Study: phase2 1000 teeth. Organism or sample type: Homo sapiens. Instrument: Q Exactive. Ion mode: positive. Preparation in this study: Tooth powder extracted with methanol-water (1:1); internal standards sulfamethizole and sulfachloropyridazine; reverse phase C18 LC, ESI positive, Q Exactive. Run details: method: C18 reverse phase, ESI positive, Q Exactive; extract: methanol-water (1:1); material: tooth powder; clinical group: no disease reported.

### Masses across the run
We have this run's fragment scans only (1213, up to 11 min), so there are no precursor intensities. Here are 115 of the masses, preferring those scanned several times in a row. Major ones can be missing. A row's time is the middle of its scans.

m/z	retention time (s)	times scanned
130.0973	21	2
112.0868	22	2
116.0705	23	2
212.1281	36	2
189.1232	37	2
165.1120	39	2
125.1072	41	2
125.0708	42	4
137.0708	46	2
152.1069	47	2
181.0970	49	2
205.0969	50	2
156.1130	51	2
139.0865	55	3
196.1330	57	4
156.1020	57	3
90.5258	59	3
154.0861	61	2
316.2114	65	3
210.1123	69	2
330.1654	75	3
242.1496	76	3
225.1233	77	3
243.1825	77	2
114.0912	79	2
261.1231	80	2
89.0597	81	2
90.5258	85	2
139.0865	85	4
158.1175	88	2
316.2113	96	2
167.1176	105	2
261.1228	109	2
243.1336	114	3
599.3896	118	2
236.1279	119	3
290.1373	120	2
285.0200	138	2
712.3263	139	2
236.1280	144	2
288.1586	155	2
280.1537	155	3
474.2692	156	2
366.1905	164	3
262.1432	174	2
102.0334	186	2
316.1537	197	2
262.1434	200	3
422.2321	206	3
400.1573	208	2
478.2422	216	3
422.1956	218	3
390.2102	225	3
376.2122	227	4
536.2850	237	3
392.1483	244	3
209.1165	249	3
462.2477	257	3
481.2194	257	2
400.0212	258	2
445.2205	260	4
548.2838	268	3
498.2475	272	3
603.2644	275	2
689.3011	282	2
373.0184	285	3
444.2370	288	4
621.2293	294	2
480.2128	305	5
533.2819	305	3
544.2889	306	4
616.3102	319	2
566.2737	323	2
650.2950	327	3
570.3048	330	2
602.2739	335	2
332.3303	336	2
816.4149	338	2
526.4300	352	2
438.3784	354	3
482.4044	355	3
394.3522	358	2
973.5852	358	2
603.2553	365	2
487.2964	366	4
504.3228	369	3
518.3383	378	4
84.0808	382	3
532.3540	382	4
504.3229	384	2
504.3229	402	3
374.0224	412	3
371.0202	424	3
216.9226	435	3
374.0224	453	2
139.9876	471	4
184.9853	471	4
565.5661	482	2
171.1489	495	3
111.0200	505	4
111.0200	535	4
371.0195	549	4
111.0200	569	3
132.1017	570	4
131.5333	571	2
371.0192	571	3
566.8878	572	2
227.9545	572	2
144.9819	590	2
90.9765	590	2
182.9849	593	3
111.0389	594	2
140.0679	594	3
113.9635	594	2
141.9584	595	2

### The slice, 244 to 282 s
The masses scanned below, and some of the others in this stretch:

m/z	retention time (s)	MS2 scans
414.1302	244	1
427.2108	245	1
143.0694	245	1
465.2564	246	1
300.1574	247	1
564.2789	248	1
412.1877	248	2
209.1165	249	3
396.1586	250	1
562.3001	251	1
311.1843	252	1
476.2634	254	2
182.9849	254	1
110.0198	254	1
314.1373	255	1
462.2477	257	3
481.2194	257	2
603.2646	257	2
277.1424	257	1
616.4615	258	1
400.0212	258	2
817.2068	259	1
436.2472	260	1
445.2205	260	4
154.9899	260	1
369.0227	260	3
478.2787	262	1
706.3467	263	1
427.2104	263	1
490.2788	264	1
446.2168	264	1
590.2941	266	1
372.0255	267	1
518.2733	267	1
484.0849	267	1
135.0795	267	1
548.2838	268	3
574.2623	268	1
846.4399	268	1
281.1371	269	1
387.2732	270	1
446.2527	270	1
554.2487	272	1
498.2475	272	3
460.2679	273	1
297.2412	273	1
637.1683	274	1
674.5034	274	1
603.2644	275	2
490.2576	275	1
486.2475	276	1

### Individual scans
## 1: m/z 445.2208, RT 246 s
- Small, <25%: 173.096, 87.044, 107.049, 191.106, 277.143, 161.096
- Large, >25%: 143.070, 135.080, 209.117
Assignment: Ion C25H33O7+, likely [M+H]+ of C25H32O7; structure open.
Peak assignments:
- m/z 87.044 C4H7O2+
- m/z 107.049 C7H7O+
- m/z 135.080 C9H11O+
- m/z 143.070 C7H11O3+
- m/z 173.096 C12H13O+
- m/z 191.106 C12H15O2+
- m/z 209.117 C12H17O3+
- m/z 277.143 C16H21O4+
Candidates for C25H32O7 [M+H]+, with the chance of each:
- C=C(C)C(=O)OCC(O)COc1ccc(C(C)(C)c2ccc(OCC(O)CO)cc2)cc1 (in silico) 19%
- CC=CC(=O)OCC(O)COc1ccc(C(C)(C)c2ccc(OCC(O)CO)cc2)cc1 (in silico) 3%
- something else 78%

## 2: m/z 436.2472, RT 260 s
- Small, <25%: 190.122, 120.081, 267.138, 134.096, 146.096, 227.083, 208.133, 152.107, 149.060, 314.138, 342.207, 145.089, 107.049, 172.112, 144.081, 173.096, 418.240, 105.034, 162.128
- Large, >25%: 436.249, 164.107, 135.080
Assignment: Ion C27H34NO4+, likely [M+H]+ of C27H33NO4; structure open.
Peak assignments:
- m/z 107.049 C7H7O+
- m/z 120.081 C8H10N+
- m/z 134.096 C9H12N+
- m/z 135.080 C9H11O+
- m/z 144.081 C10H10N+
- m/z 146.096 C10H12N+
- m/z 149.060 C9H9O2+
- m/z 152.107 C9H14NO+
- m/z 164.107 C10H14NO+
- m/z 172.112 C12H14N+
- m/z 173.096 C12H13O+
- m/z 190.122 C12H16NO+
- m/z 208.133 C12H18NO2+
- m/z 267.138 C18H19O2+
- m/z 314.138 C18H20NO4+
- m/z 342.207 C21H28NO3+ (loss of C6H6O)
- m/z 436.249 precursor

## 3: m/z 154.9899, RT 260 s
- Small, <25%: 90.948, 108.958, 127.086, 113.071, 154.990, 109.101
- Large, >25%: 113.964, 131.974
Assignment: Reads as inorganic or metal-containing ion.

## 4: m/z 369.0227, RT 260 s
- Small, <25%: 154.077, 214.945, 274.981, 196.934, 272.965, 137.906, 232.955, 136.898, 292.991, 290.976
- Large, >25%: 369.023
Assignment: Reads as inorganic or metal-containing ion.

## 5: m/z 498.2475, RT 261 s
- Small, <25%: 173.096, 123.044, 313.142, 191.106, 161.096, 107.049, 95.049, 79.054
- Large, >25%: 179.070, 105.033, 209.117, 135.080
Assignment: Ion C28H36NO7+, likely [M+NH4]+ of C28H32O7; structure open. Likely class: Benzene and substituted derivatives.
Peak assignments:
- m/z 105.033 C7H5O+
- m/z 123.044 C7H7O2+
- m/z 135.080 C9H11O+
- m/z 173.096 C12H13O+
- m/z 179.070 C10H11O3+
- m/z 209.117 C12H17O3+
- m/z 313.142 C19H21O4+
Candidates for C28H32O7 [M+NH4]+, with the chance of each:
- CC(C)(c1ccc(OCC(O)CO)cc1)c1ccc(OCC(O)COC(=O)c2ccccc2)cc1 (in silico) 22%
- something else 78%

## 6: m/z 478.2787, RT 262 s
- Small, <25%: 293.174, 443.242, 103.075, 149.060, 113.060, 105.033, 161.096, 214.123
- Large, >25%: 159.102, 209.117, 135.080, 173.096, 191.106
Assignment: Ion C26H40NO7+, likely [M+NH4]+ of C26H36O7; structure open.
Peak assignments:
- m/z 135.080 C9H11O+
- m/z 159.102 C8H15O3+
- m/z 173.096 C12H13O+
- m/z 191.106 C12H15O2+
- m/z 209.117 C12H17O3+
- m/z 293.174 C17H25O4+
- m/z 443.242 C26H35O6+ (loss of H2O + NH3)

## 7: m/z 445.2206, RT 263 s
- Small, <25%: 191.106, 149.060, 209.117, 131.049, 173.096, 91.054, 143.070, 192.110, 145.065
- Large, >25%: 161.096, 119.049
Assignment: Ion C25H33O7+, likely [M+H]+ of C25H32O7; structure open.
Peak assignments:
- m/z 91.054 C7H7+
- m/z 119.049 C8H7O+
- m/z 131.049 C9H7O+
- m/z 143.070 C7H11O3+
- m/z 149.060 C9H9O2+
- m/z 161.096 C11H13O+
- m/z 173.096 C12H13O+
- m/z 191.106 C12H15O2+
- m/z 209.117 C12H17O3+
Candidates for C25H32O7 [M+H]+, with the chance of each:
- C=C(C)C(=O)OCC(O)COc1ccc(C(C)(C)c2ccc(OCC(O)CO)cc2)cc1 (in silico) 11%
- CC(C)(c1ccc(OCC(O)COCOCC2CO2)cc1)c1ccc(OCC2CO2)cc1 7%
- C=CC(=O)OCC(O)COc1ccc(C(C)(C)c2ccc(OCC(O)COC)cc2)cc1 3%
- something else 79%

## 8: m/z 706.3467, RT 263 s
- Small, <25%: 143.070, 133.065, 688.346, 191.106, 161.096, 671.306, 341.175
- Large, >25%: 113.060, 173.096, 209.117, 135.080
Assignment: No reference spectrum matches. Ranked ion formulas (unconfirmed): C29H56NO18+, score 0.55. Under C29H56NO18+: fragments: 209.117 C12H17O3+, 191.106 C12H15O2+, 173.096 C12H13O+, 143.070 C7H11O3+, 135.080 C9H11O+, 133.065 C9H9O+, 113.060 C6H9O2+.

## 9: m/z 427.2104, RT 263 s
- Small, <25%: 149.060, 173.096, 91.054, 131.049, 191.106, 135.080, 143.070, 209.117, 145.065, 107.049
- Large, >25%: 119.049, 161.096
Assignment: Ion C25H31O6+, likely [M+H]+ of C25H30O6; structure open.
Peak assignments:
- m/z 91.054 C7H7+
- m/z 119.049 C8H7O+
- m/z 131.049 C9H7O+
- m/z 135.080 C9H11O+
- m/z 143.070 C7H11O3+
- m/z 149.060 C9H9O2+
- m/z 161.096 C11H13O+
- m/z 173.096 C12H13O+
- m/z 191.106 C12H15O2+
- m/z 209.117 C12H17O3+

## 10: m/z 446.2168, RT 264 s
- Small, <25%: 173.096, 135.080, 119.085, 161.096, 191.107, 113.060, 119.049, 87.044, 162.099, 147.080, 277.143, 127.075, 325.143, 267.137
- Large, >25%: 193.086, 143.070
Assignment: Ion C24H32NO7+, likely [M+NH4]+ of C24H28O7; structure open.
Peak assignments:
- m/z 113.060 C6H9O2+
- m/z 119.049 C8H7O+
- m/z 119.085 C9H11+
- m/z 135.080 C9H11O+
- m/z 143.070 C7H11O3+
- m/z 161.096 C11H13O+
- m/z 173.096 C12H13O+
- m/z 191.107 C12H15O2+
- m/z 193.086 C11H13O3+
Candidates for C24H28O7 [M+NH4]+, with the chance of each:
- C=C(C)C(=O)OCC(O)COc1ccc(C(C)(C)c2ccc(OCC(=O)O)cc2)cc1 (in silico) 14%
- something else 86%

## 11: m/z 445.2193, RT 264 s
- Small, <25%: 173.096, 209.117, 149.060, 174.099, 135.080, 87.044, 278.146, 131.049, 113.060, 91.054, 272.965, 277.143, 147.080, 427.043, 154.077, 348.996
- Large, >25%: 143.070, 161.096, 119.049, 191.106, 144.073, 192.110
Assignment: Ion C25H33O7+, likely [M+H]+ of C25H32O7; structure open.
Peak assignments:
- m/z 87.044 C4H7O2+
- m/z 119.049 C8H7O+
- m/z 131.049 C9H7O+
- m/z 135.080 C9H11O+
- m/z 143.070 C7H11O3+
- m/z 149.060 C9H9O2+
- m/z 161.096 C11H13O+
- m/z 173.096 C12H13O+
- m/z 191.106 C12H15O2+
- m/z 209.117 C12H17O3+
Candidates for C25H32O7 [M+H]+, with the chance of each:
- C=C(C)C(=O)OCC(O)COc1ccc(C(C)(C)c2ccc(OCC(O)CO)cc2)cc1 (in silico) 11%
- CC(C)(c1ccc(OCC(O)COCOCC2CO2)cc1)c1ccc(OCC2CO2)cc1 7%
- C=CC(=O)OCC(O)COc1ccc(C(C)(C)c2ccc(OCC(O)COC)cc2)cc1 3%
- something else 79%

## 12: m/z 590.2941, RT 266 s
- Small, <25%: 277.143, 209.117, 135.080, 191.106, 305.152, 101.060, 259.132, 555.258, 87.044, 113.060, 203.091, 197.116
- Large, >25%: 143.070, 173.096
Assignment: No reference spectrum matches. Ranked ion formulas (unconfirmed): C31H44NO10+, score 0.56. The first would be C31H40O10 as [M+NH4]+. Under C31H44NO10+: peaks explained: 305.152 C21H21O2+, 277.143 C16H21O4+, 259.132 C16H19O3+, 209.117 C12H17O3+, 191.106 C12H15O2+, 173.096 C12H13O+, 143.070 C7H11O3+, 135.080 C9H11O+, 101.060 C5H9O2+.

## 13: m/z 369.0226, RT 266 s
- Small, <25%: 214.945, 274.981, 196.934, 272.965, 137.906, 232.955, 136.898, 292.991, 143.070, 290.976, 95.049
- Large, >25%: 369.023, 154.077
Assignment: Reads as inorganic or metal-containing ion.

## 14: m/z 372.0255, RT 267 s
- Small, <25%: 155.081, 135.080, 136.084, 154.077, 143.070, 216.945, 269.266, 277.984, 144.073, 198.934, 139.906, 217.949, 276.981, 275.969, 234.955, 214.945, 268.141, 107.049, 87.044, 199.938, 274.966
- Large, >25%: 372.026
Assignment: Reads as inorganic or metal-containing ion. A better scan would help confirm this.

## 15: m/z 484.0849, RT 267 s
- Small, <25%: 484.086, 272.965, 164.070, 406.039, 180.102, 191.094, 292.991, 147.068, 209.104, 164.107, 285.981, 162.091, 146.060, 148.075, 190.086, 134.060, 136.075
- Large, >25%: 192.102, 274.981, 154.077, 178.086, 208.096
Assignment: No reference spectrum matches. Ranked ion formulas (unconfirmed): C23H18NO11+, score 0.24.

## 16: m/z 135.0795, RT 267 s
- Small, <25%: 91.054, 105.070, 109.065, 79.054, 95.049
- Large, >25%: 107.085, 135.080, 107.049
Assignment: Ion C9H11O+, likely [M+H]+ of C9H10O; structure open.
Peak assignments:
- m/z 91.054 C7H7+ (loss of C2H4O)
- m/z 105.070 C8H9+ (loss of CH2O)
- m/z 107.049 C7H7O+ (loss of C2H4)
- m/z 107.085 C8H11+ (loss of CO)
- m/z 109.065 C7H9O+ (loss of C2H2)
- m/z 135.080 precursor
Candidates for C9H10O [M+H]+, with the chance of each:
- 3,4-Dimethylbenzaldehyde, Cc1ccc(C=O)cc1C 15%
- 2,4-Dimethylbenzaldehyde, Cc1ccc(C=O)c(C)c1 7%
- 3,5-Dimethylbenzaldehyde, Cc1cc(C)cc(C=O)c1 4%
- something else 74%

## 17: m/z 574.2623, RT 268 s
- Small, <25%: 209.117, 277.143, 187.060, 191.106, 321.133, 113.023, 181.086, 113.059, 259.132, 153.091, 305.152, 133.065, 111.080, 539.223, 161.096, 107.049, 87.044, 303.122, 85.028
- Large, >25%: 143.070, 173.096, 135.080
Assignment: Ion formula C30H40NO10+; adduct and structure open.
Peak assignments:
- m/z 113.023 C5H5O3+
- m/z 113.059 C6H9O2+
- m/z 135.080 C9H11O+
- m/z 143.070 C7H11O3+
- m/z 153.091 C9H13O2+
- m/z 173.096 C12H13O+
- m/z 181.086 C10H13O3+
- m/z 187.060 C8H11O5+
- m/z 191.106 C12H15O2+
- m/z 209.117 C12H17O3+
- m/z 259.132 C16H19O3+
- m/z 277.143 C16H21O4+
- m/z 305.152 C21H21O2+
- m/z 321.133 C17H21O6+

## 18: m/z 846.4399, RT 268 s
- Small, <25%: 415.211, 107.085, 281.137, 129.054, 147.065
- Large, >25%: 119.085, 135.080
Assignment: [2M+NH4]+ of C24H30O6; a weak lead is Dimethyldibenzylidene sorbitol, Cc1ccc(C2OC3COC(c4ccc(C)c(C)c4)OC3C(C(O)CO)O2)cc1C or something close to it. This ion alone may not settle the call.
Peak assignments:
- m/z 107.085 C8H11+
- m/z 119.085 C9H11+
- m/z 135.080 C9H11O+
- m/z 281.137 C15H21O5+
- m/z 415.211 C24H31O6+

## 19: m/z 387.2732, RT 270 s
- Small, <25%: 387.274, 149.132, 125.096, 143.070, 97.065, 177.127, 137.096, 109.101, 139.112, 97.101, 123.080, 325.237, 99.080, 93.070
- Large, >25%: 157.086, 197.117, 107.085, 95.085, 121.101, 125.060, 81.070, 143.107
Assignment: Ion C21H39O6+, likely [M+H]+ of C21H38O6; structure open.
Peak assignments:
- m/z 81.070 C6H9+
- m/z 93.070 C7H9+
- m/z 95.085 C7H11+
- m/z 97.065 C6H9O+
- m/z 97.101 C7H13+
- m/z 99.080 C6H11O+
- m/z 107.085 C8H11+
- m/z 109.101 C8H13+
- m/z 121.101 C9H13+
- m/z 123.080 C8H11O+
- m/z 125.060 C7H9O2+
- m/z 125.096 C8H13O+
- m/z 137.096 C9H13O+
- m/z 139.112 C9H15O+
- m/z 143.070 C7H11O3+
- m/z 143.107 C8H15O2+
- m/z 149.132 C11H17+
- m/z 157.086 C8H13O3+
- m/z 177.127 C12H17O+
- m/z 197.117 C11H17O3+
- m/z 325.237 C19H33O4+ (loss of C2H6O2)
- m/z 387.274 precursor

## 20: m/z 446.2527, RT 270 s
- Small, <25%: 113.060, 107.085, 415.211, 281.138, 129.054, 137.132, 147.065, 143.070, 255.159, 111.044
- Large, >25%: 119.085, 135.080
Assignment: Ion C25H36NO6+, likely [M+NH4]+ of C25H32O6; structure open.
Peak assignments:
- m/z 107.085 C8H11+
- m/z 113.060 C6H9O2+
- m/z 119.085 C9H11+
- m/z 135.080 C9H11O+
- m/z 415.211 C24H31O6+ (loss of CH5N)
Candidates for C25H32O6 [M+NH4]+, with the chance of each:
- Cc1ccc(C2OC(C(O)CO)C3OC(c4ccc(C)c(C)c4)OC(C)C3O2)cc1C 13%
- Cc1ccc(C2OC3COC(c4ccc(C(C)C)cc4)OC3C(C(O)CO)O2)cc1C 9%
- Cc1ccc(C2OCC3OC(c4ccc(C(C)C)cc4)OC(C(O)CO)C3O2)cc1C 5%
- something else 73%

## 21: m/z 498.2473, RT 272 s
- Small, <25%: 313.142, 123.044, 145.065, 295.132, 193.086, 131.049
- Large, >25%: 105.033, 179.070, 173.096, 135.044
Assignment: Ion C28H36NO7+, likely [M+NH4]+ of C28H32O7; structure open. Likely class: Benzene and substituted derivatives.
Peak assignments:
- m/z 105.033 C7H5O+
- m/z 135.044 C8H7O2+
- m/z 173.096 C12H13O+
- m/z 179.070 C10H11O3+
- m/z 313.142 C19H21O4+
Candidates for C28H32O7 [M+NH4]+, with the chance of each:
- CC(C)(c1ccc(OCC(O)CO)cc1)c1ccc(OCC(O)COC(=O)c2ccccc2)cc1 (in silico) 22%
- something else 78%

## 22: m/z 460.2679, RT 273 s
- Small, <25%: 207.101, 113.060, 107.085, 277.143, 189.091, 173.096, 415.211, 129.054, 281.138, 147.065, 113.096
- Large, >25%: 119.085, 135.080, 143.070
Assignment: [M+Na]+ of C25H35N5O2; best candidate, uncertain: N=C(N)c1ccc(OCCCC2CCN(CCCOc3ccc(C(=N)N)cc3)CC2)cc1. A better scan would help confirm this.
Peak assignments:
- m/z 107.085 C8H11+
- m/z 113.060 C6H9O2+
- m/z 119.085 C9H11+
- m/z 135.080 C9H11O+
- m/z 143.070 C8H10NNa+•
- m/z 189.091 C12H13O2+
- m/z 207.101 C13H14NNa+•
- m/z 277.143 C15H18N4Na+
Candidates for C25H35N5O2 [M+Na]+, with the chance of each:
- N=C(N)c1ccc(OCCCC2CCN(CCCOc3ccc(C(=N)N)cc3)CC2)cc1 58%
- something else 42%

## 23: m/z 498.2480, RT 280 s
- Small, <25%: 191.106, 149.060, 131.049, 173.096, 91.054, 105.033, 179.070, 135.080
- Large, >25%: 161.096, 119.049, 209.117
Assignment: Ion C28H36NO7+, likely [M+NH4]+ of C28H32O7; structure open. A better scan would help confirm this.
Peak assignments:
- m/z 91.054 C7H7+
- m/z 119.049 C8H7O+
- m/z 131.049 C9H7O+
- m/z 149.060 C9H9O2+
- m/z 161.096 C11H13O+
- m/z 173.096 C12H13O+
- m/z 191.106 C12H15O2+
- m/z 209.117 C12H17O3+
Candidates for C28H32O7 [M+NH4]+, with the chance of each:
- CC(C)(c1ccc(OCC(O)CO)cc1)c1ccc(OCC(O)COC(=O)c2ccccc2)cc1 (in silico) 17%
- something else 83%

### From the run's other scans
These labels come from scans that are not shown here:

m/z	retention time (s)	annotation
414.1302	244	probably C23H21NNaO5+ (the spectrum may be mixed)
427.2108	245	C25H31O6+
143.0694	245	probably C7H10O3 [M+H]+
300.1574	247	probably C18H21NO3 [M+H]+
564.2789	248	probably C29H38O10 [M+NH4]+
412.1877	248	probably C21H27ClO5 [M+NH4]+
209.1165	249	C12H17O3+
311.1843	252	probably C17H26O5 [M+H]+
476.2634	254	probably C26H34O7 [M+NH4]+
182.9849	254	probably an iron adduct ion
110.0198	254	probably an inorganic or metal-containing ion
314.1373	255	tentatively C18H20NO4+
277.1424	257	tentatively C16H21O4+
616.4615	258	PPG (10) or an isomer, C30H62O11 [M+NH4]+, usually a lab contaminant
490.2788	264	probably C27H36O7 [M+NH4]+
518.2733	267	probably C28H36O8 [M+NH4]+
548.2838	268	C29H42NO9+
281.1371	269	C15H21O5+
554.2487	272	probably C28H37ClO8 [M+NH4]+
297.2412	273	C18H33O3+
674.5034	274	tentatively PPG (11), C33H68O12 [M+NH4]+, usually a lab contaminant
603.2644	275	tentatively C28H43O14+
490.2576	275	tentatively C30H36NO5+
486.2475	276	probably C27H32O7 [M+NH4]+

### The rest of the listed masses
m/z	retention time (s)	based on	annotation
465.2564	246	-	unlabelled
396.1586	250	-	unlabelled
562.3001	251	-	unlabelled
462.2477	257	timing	probably [M+NH4]+ of the molecule that gives 445.2205 (C25H32O7)
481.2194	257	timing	probably [M+Na]+ of the molecule that gives 476.2634 (C26H34O7)
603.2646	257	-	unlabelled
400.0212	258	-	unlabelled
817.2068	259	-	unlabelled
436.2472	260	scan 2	probably C27H33NO4 [M+H]+
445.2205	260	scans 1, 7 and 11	probably C25H32O7 [M+H]+
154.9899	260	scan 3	probably an inorganic or metal-containing ion
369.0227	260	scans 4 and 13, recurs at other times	probably an inorganic or metal-containing ion (perhaps background, or a peak's tail)
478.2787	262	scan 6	probably C26H36O7 [M+NH4]+
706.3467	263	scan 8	unlabelled
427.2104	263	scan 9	probably C25H30O6 [M+H]+
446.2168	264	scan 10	probably C24H28O7 [M+NH4]+
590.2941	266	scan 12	unlabelled
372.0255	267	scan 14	probably an inorganic or metal-containing ion
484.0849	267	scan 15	unlabelled
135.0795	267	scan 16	probably C9H10O [M+H]+
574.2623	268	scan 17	C30H40NO10+
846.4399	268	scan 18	tentatively Dimethyldibenzylidene sorbitol or an isomer, C24H30O6 [2M+NH4]+
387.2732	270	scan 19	probably C21H38O6 [M+H]+
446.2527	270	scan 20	probably C25H32O6 [M+NH4]+
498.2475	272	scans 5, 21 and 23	probably C28H32O7 [M+NH4]+
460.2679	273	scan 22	tentatively N=C(N)c1ccc(OCCCC2CCN(CCCOc3ccc(C(=N)N)cc3)CC2)cc1, C25H35N5O2 [M+Na]+
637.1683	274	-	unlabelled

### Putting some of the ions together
- At 254 s, 2 masses probably come from one molecule, C26H34O7: 476.2634 [M+NH4]+ and 481.2194 [M+Na]+.
- At 260 s, 2 masses probably come from one molecule, C25H32O7: 445.2205 [M+H]+ and 462.2477 [M+NH4]+.